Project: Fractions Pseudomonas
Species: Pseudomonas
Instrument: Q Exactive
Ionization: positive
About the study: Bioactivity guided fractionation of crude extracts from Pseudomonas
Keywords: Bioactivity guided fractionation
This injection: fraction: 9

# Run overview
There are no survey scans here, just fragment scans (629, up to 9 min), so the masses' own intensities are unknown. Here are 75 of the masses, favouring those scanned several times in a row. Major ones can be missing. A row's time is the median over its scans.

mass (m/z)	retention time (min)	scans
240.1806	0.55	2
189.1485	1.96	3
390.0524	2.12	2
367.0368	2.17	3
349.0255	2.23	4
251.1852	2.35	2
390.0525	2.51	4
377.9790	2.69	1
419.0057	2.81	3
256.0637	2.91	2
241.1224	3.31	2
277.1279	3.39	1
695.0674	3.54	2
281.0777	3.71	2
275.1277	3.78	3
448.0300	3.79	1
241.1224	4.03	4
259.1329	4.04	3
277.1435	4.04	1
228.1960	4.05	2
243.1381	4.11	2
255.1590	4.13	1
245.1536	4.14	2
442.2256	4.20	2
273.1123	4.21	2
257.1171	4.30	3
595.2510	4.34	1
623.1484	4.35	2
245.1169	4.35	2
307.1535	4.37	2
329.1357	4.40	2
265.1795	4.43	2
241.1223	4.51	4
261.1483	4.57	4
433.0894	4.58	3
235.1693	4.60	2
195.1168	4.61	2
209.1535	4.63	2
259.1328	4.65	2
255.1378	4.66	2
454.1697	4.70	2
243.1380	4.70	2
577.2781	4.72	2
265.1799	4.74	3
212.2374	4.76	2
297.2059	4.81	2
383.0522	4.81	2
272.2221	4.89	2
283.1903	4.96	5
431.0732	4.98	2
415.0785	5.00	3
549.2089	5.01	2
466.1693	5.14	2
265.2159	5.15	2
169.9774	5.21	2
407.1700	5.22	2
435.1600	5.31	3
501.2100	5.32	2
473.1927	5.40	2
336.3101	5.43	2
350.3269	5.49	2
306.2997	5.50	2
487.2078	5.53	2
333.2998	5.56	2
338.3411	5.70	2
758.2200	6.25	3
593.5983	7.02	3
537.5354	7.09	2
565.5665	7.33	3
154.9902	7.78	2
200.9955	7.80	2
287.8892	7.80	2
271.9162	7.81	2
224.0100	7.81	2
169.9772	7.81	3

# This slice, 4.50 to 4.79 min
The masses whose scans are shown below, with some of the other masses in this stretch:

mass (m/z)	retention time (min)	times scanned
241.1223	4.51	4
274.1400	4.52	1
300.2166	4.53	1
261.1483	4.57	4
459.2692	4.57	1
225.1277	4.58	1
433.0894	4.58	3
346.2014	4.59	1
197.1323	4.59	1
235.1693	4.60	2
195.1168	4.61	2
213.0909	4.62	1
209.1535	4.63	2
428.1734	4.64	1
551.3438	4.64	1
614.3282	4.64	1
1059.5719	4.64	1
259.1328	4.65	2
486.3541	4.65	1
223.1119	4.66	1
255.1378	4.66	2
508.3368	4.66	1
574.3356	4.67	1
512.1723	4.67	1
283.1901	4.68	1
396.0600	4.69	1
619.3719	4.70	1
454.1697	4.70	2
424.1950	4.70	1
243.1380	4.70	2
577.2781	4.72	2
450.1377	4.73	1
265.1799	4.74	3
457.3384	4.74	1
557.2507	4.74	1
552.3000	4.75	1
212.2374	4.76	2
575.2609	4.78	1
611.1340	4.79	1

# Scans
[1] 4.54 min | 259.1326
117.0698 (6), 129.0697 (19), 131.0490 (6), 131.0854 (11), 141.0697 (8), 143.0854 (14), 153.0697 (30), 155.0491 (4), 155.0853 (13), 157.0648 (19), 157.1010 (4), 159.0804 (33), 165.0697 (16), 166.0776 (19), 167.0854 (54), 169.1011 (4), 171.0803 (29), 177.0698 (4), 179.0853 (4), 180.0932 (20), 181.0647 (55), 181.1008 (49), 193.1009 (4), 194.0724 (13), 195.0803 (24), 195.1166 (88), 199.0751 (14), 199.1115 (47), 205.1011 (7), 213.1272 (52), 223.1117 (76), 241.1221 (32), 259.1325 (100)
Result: The ion is C16H19O3+.
Peak formulas, by exact mass:
m/z 117.0698 C9H9+ (C7H10O3 lost)
m/z 129.0697 C10H9+ (C6H10O3 lost)
m/z 131.0490 C9H7O+ (C7H12O2 lost)
m/z 131.0854 C10H11+ (C6H8O3 lost)
m/z 141.0697 C11H9+ (C5H10O3 lost)
m/z 143.0854 C11H11+ (C5H8O3 lost)
m/z 153.0697 C12H9+ (C4H10O3 lost)
m/z 155.0491 C11H7O+ (C5H12O2 lost)
m/z 155.0853 C12H11+ (C4H8O3 lost)
m/z 157.0648 C11H9O+ (C5H10O2 lost)
m/z 157.1010 C12H13+ (C4H6O3 lost)
m/z 159.0804 C11H11O+ (C5H8O2 lost)
m/z 165.0697 C13H9+
m/z 166.0776 C13H10+•
m/z 167.0854 C13H11+ (C3H8O3 lost)
m/z 169.1011 C13H13+ (C3H6O3 lost)
m/z 171.0803 C12H11O+ (C4H8O2 lost)
m/z 177.0698 C14H9+
m/z 179.0853 C14H11+
m/z 180.0932 C14H12+•
m/z 181.0647 C13H9O+
m/z 181.1008 C14H13+ (C2H6O3 lost)
m/z 193.1009 C15H13+
m/z 194.0724 C14H10O+•
m/z 195.0803 C14H11O+
m/z 195.1166 C15H15+ (CH2O2 + H2O lost)
m/z 199.0751 C13H11O2+ (C3H8O lost)
m/z 199.1115 C14H15O+ (C2H4O2 lost)
m/z 205.1011 C16H13+ (3 H2O lost)
m/z 213.1272 C15H17O+ (CH2O2 lost)
m/z 223.1117 C16H15O+ (2 H2O lost)
m/z 241.1221 C16H17O2+ (H2O lost)
m/z 259.1325 C16H19O3+ precursor

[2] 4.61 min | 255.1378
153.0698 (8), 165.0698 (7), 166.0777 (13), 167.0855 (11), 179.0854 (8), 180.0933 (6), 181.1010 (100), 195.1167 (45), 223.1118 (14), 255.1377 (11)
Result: The ion is C17H19O2+.
Peak formulas, by exact mass:
m/z 153.0698 C12H9+ (C5H10O2 lost)
m/z 165.0698 C13H9+ (C4H10O2 lost)
m/z 166.0777 C13H10+•
m/z 167.0855 C13H11+ (C4H8O2 lost)
m/z 179.0854 C14H11+ (C3H8O2 lost)
m/z 181.1010 C14H13+ (C3H6O2 lost)
m/z 195.1167 C15H15+ (C2H4O2 lost)
m/z 223.1118 C16H15O+ (CH4O lost)
m/z 255.1377 C17H19O2+ precursor

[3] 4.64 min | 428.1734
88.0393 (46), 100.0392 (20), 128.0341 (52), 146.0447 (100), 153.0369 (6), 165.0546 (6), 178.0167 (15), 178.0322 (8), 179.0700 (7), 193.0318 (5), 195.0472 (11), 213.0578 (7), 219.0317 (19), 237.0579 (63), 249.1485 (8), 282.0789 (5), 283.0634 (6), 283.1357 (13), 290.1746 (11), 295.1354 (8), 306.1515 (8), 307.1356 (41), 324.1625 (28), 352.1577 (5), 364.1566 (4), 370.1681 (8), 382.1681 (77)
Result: Best ion formula, uncertain: C20H30NO7S+.
Peak formulas, by exact mass:
m/z 88.0393 C3H6NO2+
m/z 100.0392 C4H6NO2+
m/z 128.0341 C5H6NO3+
m/z 146.0447 C5H8NO4+
m/z 153.0369 C8H9OS+
m/z 165.0546 C9H9O3+
m/z 178.0167 C5H8NO4S+
m/z 178.0322 C9H8NOS+
m/z 179.0700 C10H11O3+
m/z 193.0318 C10H9O2S+
m/z 195.0472 C10H11O2S+
m/z 213.0578 C10H13O3S+
m/z 219.0317 C8H11O5S+
m/z 237.0579 C12H13O3S+ (C8H17NO4 lost)
m/z 249.1485 C15H21O3+ (C5H9NO4S lost)
m/z 282.0789 C13H16NO4S+ (C7H14O3 lost)
m/z 283.0634 C13H15O5S+ (C7H15NO2 lost)
m/z 283.1357 C15H23O3S+ (C5H7NO4 lost)
m/z 290.1746 C17H24NO3+ (C3H6O4S lost)
m/z 295.1354 C16H23O3S+ (C4H7NO4 lost)
m/z 306.1515 C17H24NO2S+ (C3H6O5 lost)
m/z 307.1356 C17H23O3S+ (C3H7NO4 lost)
m/z 324.1625 C17H26NO3S+ (C3H4O4 lost)
m/z 352.1577 C18H26NO4S+ (C2H4O3 lost)
m/z 364.1566 C19H26NO4S+ (CH2O2 + H2O lost)
m/z 370.1681 C18H28NO5S+ (C2H2O2 lost)
m/z 382.1681 C19H28NO5S+ (CH2O2 lost)

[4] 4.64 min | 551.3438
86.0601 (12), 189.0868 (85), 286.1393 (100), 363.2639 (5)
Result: Ion C28H47N4O7+, likely [M+H]+ of C28H46N4O7; structure open.
Peak formulas, by exact mass:
m/z 86.0601 C4H8NO+
m/z 189.0868 C7H13N2O4+
m/z 286.1393 C12H20N3O5+
m/z 363.2639 C21H35N2O3+ (C7H12N2O4 lost)

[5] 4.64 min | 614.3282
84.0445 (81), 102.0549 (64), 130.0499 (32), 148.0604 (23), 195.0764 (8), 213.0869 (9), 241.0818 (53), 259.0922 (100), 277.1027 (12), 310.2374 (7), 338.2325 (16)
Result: Small ions: 130.0499 C5H8NO3+, 102.0549 C4H8NO2+, 84.0445 C4H6NO+. No formula scored well. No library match.

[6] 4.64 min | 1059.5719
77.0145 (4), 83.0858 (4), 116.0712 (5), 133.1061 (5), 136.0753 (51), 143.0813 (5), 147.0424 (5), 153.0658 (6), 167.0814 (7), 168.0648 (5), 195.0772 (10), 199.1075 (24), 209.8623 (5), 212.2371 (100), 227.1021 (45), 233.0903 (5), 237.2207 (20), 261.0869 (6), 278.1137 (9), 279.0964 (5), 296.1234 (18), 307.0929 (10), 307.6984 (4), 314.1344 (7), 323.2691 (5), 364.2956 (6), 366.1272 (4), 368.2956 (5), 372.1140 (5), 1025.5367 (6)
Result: Best ion formula, uncertain: C50H79N10O15+.
Peak formulas, by exact mass:
m/z 83.0858 C6H11+
m/z 116.0712 C5H10NO2+
m/z 136.0753 C8H10NO+
m/z 143.0813 C6H11N2O2+
m/z 153.0658 C7H9N2O2+
m/z 167.0814 C8H11N2O2+
m/z 168.0648 C8H10NO3+
m/z 195.0772 C9H11N2O3+
m/z 199.1075 C9H15N2O3+
m/z 212.2371 C14H30N+
m/z 227.1021 C10H15N2O4+
m/z 237.2207 C16H29O+
m/z 279.0964 C13H15N2O5+
m/z 296.1234 C13H18N3O5+
m/z 323.2691 C19H35N2O2+
m/z 364.2956 C21H38N3O2+

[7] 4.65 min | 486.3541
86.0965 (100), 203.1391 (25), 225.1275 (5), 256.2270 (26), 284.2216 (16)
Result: Ion C25H48N3O6+, likely [M+H]+ of C25H47N3O6; structure open.
Peak formulas, by exact mass:
m/z 86.0965 C5H12N+
m/z 203.1391 C9H19N2O3+
m/z 225.1275 C16H17O+
m/z 256.2270 C15H30NO2+
m/z 284.2216 C16H30NO3+

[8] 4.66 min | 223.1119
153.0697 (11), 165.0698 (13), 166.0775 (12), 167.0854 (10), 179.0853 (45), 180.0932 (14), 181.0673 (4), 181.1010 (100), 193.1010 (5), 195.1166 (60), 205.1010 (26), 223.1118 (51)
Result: The ion is C16H15O+.
Peak formulas, by exact mass:
m/z 153.0697 C12H9+ (C4H6O lost)
m/z 165.0698 C13H9+ (C3H6O lost)
m/z 166.0775 C13H10+•
m/z 167.0854 C13H11+ (C3H4O lost)
m/z 179.0853 C14H11+ (C2H4O lost)
m/z 180.0932 C14H12+•
m/z 181.1010 C14H13+ (C2H2O lost)
m/z 193.1010 C15H13+ (CH2O lost)
m/z 195.1166 C15H15+ (CO lost)
m/z 205.1010 C16H13+ (H2O lost)
m/z 223.1118 C16H15O+ precursor

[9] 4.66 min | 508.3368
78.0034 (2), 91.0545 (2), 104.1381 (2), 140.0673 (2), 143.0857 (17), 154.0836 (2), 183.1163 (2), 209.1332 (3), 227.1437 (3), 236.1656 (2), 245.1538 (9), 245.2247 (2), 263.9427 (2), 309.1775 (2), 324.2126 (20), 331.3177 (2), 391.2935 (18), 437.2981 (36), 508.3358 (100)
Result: Comes out with scan 7, and the two masses fit one molecule, C25H47N3O6, as [M+H]+ there and [M+Na]+ here. That would make the ion C25H47N3NaO6+.
Peak formulas, by exact mass:
m/z 91.0545 C7H7+
m/z 143.0857 C11H11+
m/z 154.0836 C6H13NNaO2+
m/z 183.1163 C14H15+
m/z 209.1332 C16H17+
m/z 227.1437 C16H19O+
m/z 245.1538 C16H21O2+
m/z 309.1775 C14H26N2NaO4+ (C11H21NO2 lost)
m/z 437.2981 C22H42N2NaO5+ (C3H5NO lost)
m/z 508.3358 C25H47N3NaO6+ precursor

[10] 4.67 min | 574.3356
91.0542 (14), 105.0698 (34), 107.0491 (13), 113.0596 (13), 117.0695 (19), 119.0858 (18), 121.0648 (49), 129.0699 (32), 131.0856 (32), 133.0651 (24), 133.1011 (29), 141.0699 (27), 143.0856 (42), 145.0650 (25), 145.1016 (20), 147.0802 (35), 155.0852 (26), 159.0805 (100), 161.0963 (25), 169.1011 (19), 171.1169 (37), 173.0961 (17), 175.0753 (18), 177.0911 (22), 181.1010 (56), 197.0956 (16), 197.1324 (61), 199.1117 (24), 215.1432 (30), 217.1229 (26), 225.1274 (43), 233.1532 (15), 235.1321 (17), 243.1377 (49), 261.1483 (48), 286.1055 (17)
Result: Ion C32H48NO8+, likely [M+NH4]+ of C32H44O8; structure open.
Peak formulas, by exact mass:
m/z 91.0542 C7H7+
m/z 105.0698 C8H9+
m/z 107.0491 C7H7O+
m/z 113.0596 C6H9O2+
m/z 117.0695 C9H9+
m/z 119.0858 C9H11+
m/z 121.0648 C8H9O+
m/z 129.0699 C10H9+
m/z 131.0856 C10H11+
m/z 133.0651 C9H9O+
m/z 133.1011 C10H13+
m/z 141.0699 C11H9+
m/z 143.0856 C11H11+
m/z 145.0650 C10H9O+
m/z 145.1016 C11H13+
m/z 147.0802 C10H11O+
m/z 155.0852 C12H11+
m/z 159.0805 C11H11O+
m/z 161.0963 C11H13O+
m/z 169.1011 C13H13+
m/z 171.1169 C13H15+
m/z 173.0961 C12H13O+
m/z 175.0753 C11H11O2+
m/z 177.0911 C11H13O2+
m/z 181.1010 C14H13+
m/z 197.0956 C14H13O+
m/z 197.1324 C15H17+
m/z 199.1117 C14H15O+
m/z 215.1432 C15H19O+
m/z 217.1229 C14H17O2+
m/z 225.1274 C16H17O+
m/z 233.1532 C15H21O2+
m/z 235.1321 C14H19O3+
m/z 243.1377 C16H19O2+
m/z 261.1483 C16H21O3+
m/z 286.1055 C13H18O7+•

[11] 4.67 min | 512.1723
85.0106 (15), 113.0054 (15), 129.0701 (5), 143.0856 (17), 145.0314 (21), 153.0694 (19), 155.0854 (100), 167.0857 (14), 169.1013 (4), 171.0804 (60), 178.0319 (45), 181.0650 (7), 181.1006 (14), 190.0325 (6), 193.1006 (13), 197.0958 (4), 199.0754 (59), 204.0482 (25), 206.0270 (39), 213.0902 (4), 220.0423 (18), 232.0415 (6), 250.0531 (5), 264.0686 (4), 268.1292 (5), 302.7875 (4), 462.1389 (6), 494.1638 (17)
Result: Ranked ion formulas (unconfirmed): C27H30NO7S+ 0.56. If right, neutral C27H29NO7S, [M+H]+. Under C27H30NO7S+: fragment formulas: 494.1638 C27H28NO6S+, 462.1389 C26H24NO5S+, 264.0686 C13H14NO3S+, 250.0531 C12H12NO3S+, 232.0415 C12H10NO2S+, 220.0423 C11H10NO2S+, 213.0902 C14H13O2+, 206.0270 C10H8NO2S+, 204.0482 C11H10NOS+, 199.0754 C13H11O2+, 197.0958 C14H13O+, 193.1006 C15H13+, 190.0325 C10H8NOS+, 181.1006 C14H13+, 181.0650 C13H9O+, 178.0319 C9H8NOS+, 171.0804 C12H11O+, 169.1013 C13H13+, 167.0857 C13H11+, 155.0854 C12H11+, 153.0694 C12H9+, 145.0314 C6H9O2S+, 143.0856 C11H11+, 129.0701 C10H9+, 113.0054 C5H5OS+, 85.0106 C4H5S+. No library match.

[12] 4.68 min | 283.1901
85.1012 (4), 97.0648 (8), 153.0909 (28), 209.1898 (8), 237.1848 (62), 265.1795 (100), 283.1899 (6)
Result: Ion C16H27O4+, likely [M+H]+ of C16H26O4; structure open.
Peak formulas, by exact mass:
m/z 85.1012 C6H13+ (C10H14O4 lost)
m/z 97.0648 C6H9O+ (C10H18O3 lost)
m/z 153.0909 C9H13O2+ (C7H14O2 lost)
m/z 209.1898 C14H25O+ (C2H2O3 lost)
m/z 237.1848 C15H25O2+ (CH2O2 lost)
m/z 265.1795 C16H25O3+ (H2O lost)
m/z 283.1899 C16H27O4+ precursor

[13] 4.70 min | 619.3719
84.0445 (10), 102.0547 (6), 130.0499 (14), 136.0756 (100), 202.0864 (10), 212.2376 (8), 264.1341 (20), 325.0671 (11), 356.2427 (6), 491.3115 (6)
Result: Best ion formula, uncertain: C32H51N4O8+.
Peak formulas, by exact mass:
m/z 84.0445 C4H6NO+
m/z 102.0547 C4H8NO2+
m/z 130.0499 C5H8NO3+
m/z 136.0756 C8H10NO+
m/z 202.0864 C12H12NO2+
m/z 212.2376 C14H30N+
m/z 264.1341 C13H18N3O3+
m/z 325.0671 C13H13N2O8+
m/z 356.2427 C19H34NO5+
m/z 491.3115 C27H43N2O6+ (C5H8N2O2 lost)

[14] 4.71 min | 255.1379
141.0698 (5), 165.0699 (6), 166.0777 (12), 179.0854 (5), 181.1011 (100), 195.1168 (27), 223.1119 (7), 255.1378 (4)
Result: The ion is C17H19O2+.
Peak formulas, by exact mass:
m/z 141.0698 C11H9+ (C6H10O2 lost)
m/z 165.0699 C13H9+ (C4H10O2 lost)
m/z 166.0777 C13H10+•
m/z 179.0854 C14H11+ (C3H8O2 lost)
m/z 181.1011 C14H13+ (C3H6O2 lost)
m/z 195.1168 C15H15+ (C2H4O2 lost)
m/z 223.1119 C16H15O+ (CH4O lost)
m/z 255.1378 C17H19O2+ precursor

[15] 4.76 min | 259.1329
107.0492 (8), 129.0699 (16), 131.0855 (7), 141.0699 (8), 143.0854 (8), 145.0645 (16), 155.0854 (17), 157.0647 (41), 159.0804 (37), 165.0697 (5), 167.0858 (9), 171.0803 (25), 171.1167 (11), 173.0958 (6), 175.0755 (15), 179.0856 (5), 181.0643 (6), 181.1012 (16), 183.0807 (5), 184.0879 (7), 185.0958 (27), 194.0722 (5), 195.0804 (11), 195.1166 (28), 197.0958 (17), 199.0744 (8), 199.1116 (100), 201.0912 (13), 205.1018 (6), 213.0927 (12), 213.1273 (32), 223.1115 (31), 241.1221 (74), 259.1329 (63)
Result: The ion is C16H19O3+.
Peak formulas, by exact mass:
m/z 107.0492 C7H7O+ (C9H12O2 lost)
m/z 129.0699 C10H9+ (C6H10O3 lost)
m/z 131.0855 C10H11+ (C6H8O3 lost)
m/z 141.0699 C11H9+ (C5H10O3 lost)
m/z 143.0854 C11H11+ (C5H8O3 lost)
m/z 145.0645 C10H9O+ (C6H10O2 lost)
m/z 155.0854 C12H11+ (C4H8O3 lost)
m/z 157.0647 C11H9O+ (C5H10O2 lost)
m/z 159.0804 C11H11O+ (C5H8O2 lost)
m/z 165.0697 C13H9+
m/z 167.0858 C13H11+ (C3H8O3 lost)
m/z 171.0803 C12H11O+ (C4H8O2 lost)
m/z 171.1167 C13H15+ (C3H4O3 lost)
m/z 173.0958 C12H13O+ (C4H6O2 lost)
m/z 175.0755 C11H11O2+ (C5H8O lost)
m/z 179.0856 C14H11+
m/z 181.0643 C13H9O+
m/z 181.1012 C14H13+ (C2H6O3 lost)
m/z 183.0807 C13H11O+ (C3H8O2 lost)
m/z 185.0958 C13H13O+ (C3H6O2 lost)
m/z 195.0804 C14H11O+
m/z 195.1166 C15H15+ (CH2O2 + H2O lost)
m/z 197.0958 C14H13O+ (C2H6O2 lost)
m/z 199.0744 C13H11O2+ (C3H8O lost)
m/z 199.1116 C14H15O+ (C2H4O2 lost)
m/z 201.0912 C13H13O2+ (C3H6O lost)
m/z 205.1018 C16H13+ (3 H2O lost)
m/z 213.1273 C15H17O+ (CH2O2 lost)
m/z 223.1115 C16H15O+ (2 H2O lost)
m/z 241.1221 C16H17O2+ (H2O lost)
m/z 259.1329 C16H19O3+ precursor

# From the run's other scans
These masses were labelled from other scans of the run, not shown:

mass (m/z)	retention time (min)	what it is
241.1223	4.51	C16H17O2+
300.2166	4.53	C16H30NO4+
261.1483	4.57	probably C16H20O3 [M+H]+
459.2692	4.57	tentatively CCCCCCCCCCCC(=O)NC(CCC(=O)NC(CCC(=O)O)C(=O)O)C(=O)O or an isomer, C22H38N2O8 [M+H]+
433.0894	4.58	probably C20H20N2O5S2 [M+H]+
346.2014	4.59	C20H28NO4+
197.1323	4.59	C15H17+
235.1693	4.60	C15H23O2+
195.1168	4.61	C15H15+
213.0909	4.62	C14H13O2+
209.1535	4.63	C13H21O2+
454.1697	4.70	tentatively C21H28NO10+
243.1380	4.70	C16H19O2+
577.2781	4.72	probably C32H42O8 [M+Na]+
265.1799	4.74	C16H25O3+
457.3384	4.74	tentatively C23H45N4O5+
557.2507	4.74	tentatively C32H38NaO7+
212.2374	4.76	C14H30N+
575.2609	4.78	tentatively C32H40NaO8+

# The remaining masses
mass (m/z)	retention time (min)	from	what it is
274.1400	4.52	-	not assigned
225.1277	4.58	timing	probably [M+H-2H2O]+ of the molecule that gives 261.1483 (C16H20O3)
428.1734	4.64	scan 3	tentatively C20H30NO7S+
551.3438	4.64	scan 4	probably C28H46N4O7 [M+H]+
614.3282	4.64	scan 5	not assigned
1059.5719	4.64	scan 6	tentatively C50H79N10O15+
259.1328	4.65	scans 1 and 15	C16H19O3+
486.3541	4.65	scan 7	probably C25H47N3O6 [M+H]+
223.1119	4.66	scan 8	C16H15O+
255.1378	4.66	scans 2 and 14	C17H19O2+
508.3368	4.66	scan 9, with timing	probably [M+Na]+ of the molecule that gives 486.3541 (C25H47N3O6)
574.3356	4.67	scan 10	probably C32H44O8 [M+NH4]+
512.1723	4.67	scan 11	not assigned
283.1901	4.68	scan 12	probably C16H26O4 [M+H]+
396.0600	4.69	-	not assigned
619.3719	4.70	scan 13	tentatively C32H51N4O8+
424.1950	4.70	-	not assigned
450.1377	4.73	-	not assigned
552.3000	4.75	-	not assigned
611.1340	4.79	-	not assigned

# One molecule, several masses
- At 4.57 min, 2 masses probably come from one molecule, C16H20O3: 261.1483 [M+H]+ and 225.1277 [M+H-2H2O]+.
- At 4.65 min, 2 masses probably come from one molecule, C25H47N3O6: 486.3541 [M+H]+ and 508.3368 [M+Na]+.